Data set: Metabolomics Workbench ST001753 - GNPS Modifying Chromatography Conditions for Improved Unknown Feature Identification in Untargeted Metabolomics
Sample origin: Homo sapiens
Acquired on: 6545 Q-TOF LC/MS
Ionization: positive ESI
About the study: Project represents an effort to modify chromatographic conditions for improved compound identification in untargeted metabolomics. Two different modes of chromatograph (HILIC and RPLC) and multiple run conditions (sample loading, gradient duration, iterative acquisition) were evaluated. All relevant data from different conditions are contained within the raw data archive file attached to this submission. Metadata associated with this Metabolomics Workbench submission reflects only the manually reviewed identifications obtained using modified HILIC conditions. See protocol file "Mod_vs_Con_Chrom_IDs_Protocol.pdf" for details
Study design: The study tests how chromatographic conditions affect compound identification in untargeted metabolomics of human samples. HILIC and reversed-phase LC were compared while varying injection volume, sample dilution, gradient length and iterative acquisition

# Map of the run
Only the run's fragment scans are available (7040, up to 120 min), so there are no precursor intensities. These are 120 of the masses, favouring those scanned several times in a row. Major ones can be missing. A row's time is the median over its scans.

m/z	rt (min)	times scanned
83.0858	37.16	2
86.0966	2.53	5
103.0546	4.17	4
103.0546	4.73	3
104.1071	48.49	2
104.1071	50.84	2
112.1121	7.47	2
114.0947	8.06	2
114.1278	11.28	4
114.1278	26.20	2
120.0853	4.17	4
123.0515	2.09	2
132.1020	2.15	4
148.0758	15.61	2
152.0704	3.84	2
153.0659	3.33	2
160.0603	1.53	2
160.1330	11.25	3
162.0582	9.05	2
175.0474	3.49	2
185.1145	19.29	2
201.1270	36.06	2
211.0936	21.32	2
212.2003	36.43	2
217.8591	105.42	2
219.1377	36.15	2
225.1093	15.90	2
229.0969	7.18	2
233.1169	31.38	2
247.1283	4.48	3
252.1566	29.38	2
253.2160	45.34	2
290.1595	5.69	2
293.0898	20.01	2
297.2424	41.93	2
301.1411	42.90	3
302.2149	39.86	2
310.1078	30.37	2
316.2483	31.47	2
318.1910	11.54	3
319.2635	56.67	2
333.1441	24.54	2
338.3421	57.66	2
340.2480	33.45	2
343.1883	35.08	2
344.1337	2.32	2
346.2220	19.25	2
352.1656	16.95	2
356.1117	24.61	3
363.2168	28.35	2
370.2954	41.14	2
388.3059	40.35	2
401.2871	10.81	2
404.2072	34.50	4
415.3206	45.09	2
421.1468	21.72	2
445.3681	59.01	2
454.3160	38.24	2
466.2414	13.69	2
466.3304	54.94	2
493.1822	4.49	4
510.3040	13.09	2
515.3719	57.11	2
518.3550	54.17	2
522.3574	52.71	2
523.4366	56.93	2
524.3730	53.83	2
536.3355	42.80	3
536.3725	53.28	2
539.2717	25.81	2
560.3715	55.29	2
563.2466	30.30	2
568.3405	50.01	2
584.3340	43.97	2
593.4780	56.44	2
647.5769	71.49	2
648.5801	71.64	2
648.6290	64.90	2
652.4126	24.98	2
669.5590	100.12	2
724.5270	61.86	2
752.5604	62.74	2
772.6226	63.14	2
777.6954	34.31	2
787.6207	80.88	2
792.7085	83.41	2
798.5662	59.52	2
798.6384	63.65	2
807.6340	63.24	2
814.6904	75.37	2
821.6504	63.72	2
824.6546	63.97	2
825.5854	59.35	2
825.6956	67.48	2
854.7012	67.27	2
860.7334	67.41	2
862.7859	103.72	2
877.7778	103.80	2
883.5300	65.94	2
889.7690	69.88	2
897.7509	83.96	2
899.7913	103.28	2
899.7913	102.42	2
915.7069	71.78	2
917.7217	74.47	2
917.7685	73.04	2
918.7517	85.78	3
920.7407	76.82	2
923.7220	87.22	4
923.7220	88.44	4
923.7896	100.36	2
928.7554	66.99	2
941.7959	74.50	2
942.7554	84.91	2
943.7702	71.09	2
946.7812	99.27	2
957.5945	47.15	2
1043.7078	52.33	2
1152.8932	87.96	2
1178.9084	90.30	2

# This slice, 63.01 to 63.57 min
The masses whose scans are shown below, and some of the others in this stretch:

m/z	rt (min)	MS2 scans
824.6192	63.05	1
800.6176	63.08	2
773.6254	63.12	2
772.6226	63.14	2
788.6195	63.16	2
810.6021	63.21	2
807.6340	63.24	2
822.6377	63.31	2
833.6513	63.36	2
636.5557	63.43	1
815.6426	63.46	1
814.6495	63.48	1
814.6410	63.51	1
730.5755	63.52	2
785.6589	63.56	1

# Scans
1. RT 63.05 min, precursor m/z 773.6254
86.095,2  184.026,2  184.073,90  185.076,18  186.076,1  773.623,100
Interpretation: [M+H]+ of PC O-36:2, C44H86NO7P. The selected precursor is its M+1 isotope peak.

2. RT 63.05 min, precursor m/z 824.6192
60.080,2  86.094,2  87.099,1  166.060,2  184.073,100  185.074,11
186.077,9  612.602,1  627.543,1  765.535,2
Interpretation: The ion is C47H87NO8P+. Likely class: Glycerophospholipids.
Assigned peaks: 184.073 = C5H15NO4P+

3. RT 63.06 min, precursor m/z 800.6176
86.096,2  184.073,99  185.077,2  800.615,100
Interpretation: Likely formula C45H86NO8P ([M+H]+, ion C45H87NO8P+). Likely class: Glycerophospholipids.
Assigned peaks: 184.073 = C5H15NO4P+ | 800.615 = C45H87NO8P+ precursor

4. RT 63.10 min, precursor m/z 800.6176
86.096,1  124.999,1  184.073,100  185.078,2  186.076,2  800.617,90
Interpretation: Best ion formula, uncertain: C45H87NO8P+. Likely class: Glycerophospholipids.
Assigned peaks: 184.073 = C5H15NO4P+ | 800.617 = C45H87NO8P+ precursor

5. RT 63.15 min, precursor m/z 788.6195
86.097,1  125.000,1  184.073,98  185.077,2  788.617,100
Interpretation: Likely formula C44H86NO8P ([M+H]+, ion C44H87NO8P+). Likely class: Glycerophospholipids.
Assigned peaks: 184.073 = C5H15NO4P+ | 788.617 = C44H87NO8P+ precursor

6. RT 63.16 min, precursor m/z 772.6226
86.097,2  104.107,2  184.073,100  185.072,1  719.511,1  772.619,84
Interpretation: ether phosphatidylcholine; PC O-36:2; C44H86NO7P; [M+H]+.
Assigned peaks: 184.073 = C5H15NO4P+ | 772.619 = C44H87NO7P+ precursor

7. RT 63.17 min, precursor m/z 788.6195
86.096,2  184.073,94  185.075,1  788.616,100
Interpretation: Likely formula C44H86NO8P ([M+H]+, ion C44H87NO8P+). Likely class: Glycerophospholipids.
Assigned peaks: 184.073 = C5H15NO4P+ | 788.616 = C44H87NO8P+ precursor

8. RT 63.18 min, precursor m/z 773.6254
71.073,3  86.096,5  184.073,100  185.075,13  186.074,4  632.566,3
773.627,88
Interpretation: A weak lead: PC O-36:2, C44H86NO7P, [M+H]+. The selected precursor is its M+1 isotope peak.

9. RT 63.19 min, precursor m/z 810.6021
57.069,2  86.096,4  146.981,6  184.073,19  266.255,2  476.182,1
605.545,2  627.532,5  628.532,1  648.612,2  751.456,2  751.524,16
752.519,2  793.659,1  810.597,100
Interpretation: Appears at about the same time as scan 5, and together they fit one molecule, C44H86NO8P, as [M+H]+ there and [M+Na]+ here. That would make the ion C44H86NNaO8P+.
Assigned peaks: 57.069 = C4H9+ | 86.096 = C5H12N+ | 146.981 = C2H5NaO4P+ | 605.545 = C37H74NaO4+ | 751.524 = C41H77NaO8P+ (loss of C3H9N) | 752.519 = C40H76NNaO8P+ (loss of C4H10) | 810.597 = C44H86NNaO8P+ precursor

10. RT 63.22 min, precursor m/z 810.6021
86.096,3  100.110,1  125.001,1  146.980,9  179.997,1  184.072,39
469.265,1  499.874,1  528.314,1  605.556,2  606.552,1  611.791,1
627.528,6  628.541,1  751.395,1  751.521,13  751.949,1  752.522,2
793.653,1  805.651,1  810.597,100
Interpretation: Elutes with scan 5, and together they fit one molecule, C44H86NO8P, as [M+H]+ there and [M+Na]+ here. The ion is then C44H86NNaO8P+.
Assigned peaks: 86.096 = C5H12N+ | 146.980 = C2H5NaO4P+ | 751.521 = C41H77NaO8P+ (loss of C3H9N) | 810.597 = C44H86NNaO8P+ precursor

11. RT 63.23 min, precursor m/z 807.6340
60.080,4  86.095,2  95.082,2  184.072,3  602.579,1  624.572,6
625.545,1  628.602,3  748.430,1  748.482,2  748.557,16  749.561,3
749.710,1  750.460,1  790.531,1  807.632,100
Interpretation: Probably SM 40:2;O2, C45H89N2O6P, as [M+Na]+.
Assigned peaks: 60.080 = C3H10N+ | 624.572 = C42H74NO2+ | 748.557 = C42H80NNaO6P+ (loss of C3H9N) | 807.632 = C45H89N2NaO6P+ precursor

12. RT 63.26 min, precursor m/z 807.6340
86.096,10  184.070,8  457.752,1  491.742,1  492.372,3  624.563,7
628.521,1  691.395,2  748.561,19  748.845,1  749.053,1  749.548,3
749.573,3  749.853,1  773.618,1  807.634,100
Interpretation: Likely formula C45H89N2O6P ([M+Na]+, ion C45H89N2NaO6P+).
Assigned peaks: 86.096 = C5H12N+ | 748.561 = C42H80NNaO6P+ (loss of C3H9N) | 807.634 = C45H89N2NaO6P+ precursor

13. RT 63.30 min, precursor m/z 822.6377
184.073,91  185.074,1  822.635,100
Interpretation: Likely formula C48H88NO7P ([M+H]+, ion C48H89NO7P+). Likely class: Glycerophospholipids.
Assigned peaks: 184.073 = C5H15NO4P+ | 822.635 = C48H89NO7P+ precursor

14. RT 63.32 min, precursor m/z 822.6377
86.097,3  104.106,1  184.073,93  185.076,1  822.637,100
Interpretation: Likely formula C48H88NO7P ([M+H]+, ion C48H89NO7P+). Likely class: Glycerophospholipids.
Assigned peaks: 184.073 = C5H15NO4P+ | 822.637 = C48H89NO7P+ precursor

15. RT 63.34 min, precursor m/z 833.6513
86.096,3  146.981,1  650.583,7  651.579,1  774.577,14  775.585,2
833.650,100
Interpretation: Likely formula C47H91N2O6P ([M+Na]+, ion C47H91N2NaO6P+). Likely class: Sphingolipids.
Assigned peaks: 86.096 = C5H12N+ | 146.981 = C2H5NaO4P+ | 774.577 = C44H82NNaO6P+ (loss of C3H9N) | 775.585 = C44H83NNaO6P+• | 833.650 = C47H91N2NaO6P+ precursor

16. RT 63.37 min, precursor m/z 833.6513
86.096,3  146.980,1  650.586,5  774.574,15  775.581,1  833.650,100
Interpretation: Likely formula C47H91N2O6P ([M+Na]+, ion C47H91N2NaO6P+). Likely class: Sphingolipids.
Assigned peaks: 86.096 = C5H12N+ | 774.574 = C44H82NNaO6P+ (loss of C3H9N) | 833.650 = C47H91N2NaO6P+ precursor

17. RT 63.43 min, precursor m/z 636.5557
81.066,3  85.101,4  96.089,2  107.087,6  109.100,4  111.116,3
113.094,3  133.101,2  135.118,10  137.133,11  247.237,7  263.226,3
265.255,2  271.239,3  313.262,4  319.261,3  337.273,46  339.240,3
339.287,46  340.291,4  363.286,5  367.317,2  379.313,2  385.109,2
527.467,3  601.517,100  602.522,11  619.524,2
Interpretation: DG 18:1_18:2, C39H70O5, [M+NH4]+; diacylglycerol by its class-specific fragments.
Assigned peaks: 135.118 = C10H15+ | 137.133 = C10H17+ | 337.273 = C21H37O3+ | 339.287 = C21H39O3+ | 601.517 = C39H69O4+ (loss of H2O + NH3)

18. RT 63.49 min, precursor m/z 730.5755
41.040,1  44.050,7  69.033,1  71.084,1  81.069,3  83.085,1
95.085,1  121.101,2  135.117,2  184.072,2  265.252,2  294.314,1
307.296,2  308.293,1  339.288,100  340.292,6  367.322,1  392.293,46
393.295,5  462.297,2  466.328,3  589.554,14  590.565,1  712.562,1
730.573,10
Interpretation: A weak lead: PE O-36:2, C41H80NO7P, [M+H]+.
Assigned peaks: 44.050 = C2H6N+ | 339.288 = C21H39O3+ | 589.554 = C39H73O3+ | 730.573 = C41H81NO7P+ precursor

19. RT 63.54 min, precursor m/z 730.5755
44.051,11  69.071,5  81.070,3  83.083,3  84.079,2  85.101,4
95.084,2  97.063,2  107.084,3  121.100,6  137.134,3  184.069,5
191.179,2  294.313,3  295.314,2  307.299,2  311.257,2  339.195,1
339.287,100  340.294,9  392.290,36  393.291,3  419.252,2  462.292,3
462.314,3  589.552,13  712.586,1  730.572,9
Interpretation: A weak lead: PE O-36:2, C41H80NO7P, [M+H]+.
Assigned peaks: 69.071 = C5H9+ | 339.287 = C21H39O3+ | 392.290 = C20H43NO4P+ | 589.552 = C39H73O3+ | 730.572 = C41H81NO7P+ precursor

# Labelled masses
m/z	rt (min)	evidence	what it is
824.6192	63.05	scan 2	C47H87NO8P+
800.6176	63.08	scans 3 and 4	probably C45H86NO8P [M+H]+
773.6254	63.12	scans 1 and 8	perhaps an isotope peak of C44H87NO7P+
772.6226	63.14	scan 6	PC O-36:2, C44H86NO7P [M+H]+
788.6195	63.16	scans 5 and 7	probably C44H86NO8P [M+H]+
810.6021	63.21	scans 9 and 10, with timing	probably [M+Na]+ of the molecule that gives 788.6195 (C44H86NO8P)
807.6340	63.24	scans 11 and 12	likely SM 40:2;O2, C45H89N2O6P [M+Na]+
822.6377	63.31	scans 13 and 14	probably C48H88NO7P [M+H]+
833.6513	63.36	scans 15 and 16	probably C47H91N2O6P [M+Na]+
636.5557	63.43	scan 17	DG 18:1_18:2, C39H70O5 [M+NH4]+
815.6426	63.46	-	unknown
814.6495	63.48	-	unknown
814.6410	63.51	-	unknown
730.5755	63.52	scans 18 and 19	tentatively PE O-36:2, C41H80NO7P [M+H]+
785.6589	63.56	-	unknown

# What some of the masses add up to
- At 63.16 min, 2 masses probably come from one molecule, C44H86NO8P: 788.6195 [M+H]+ and 810.6021 [M+Na]+.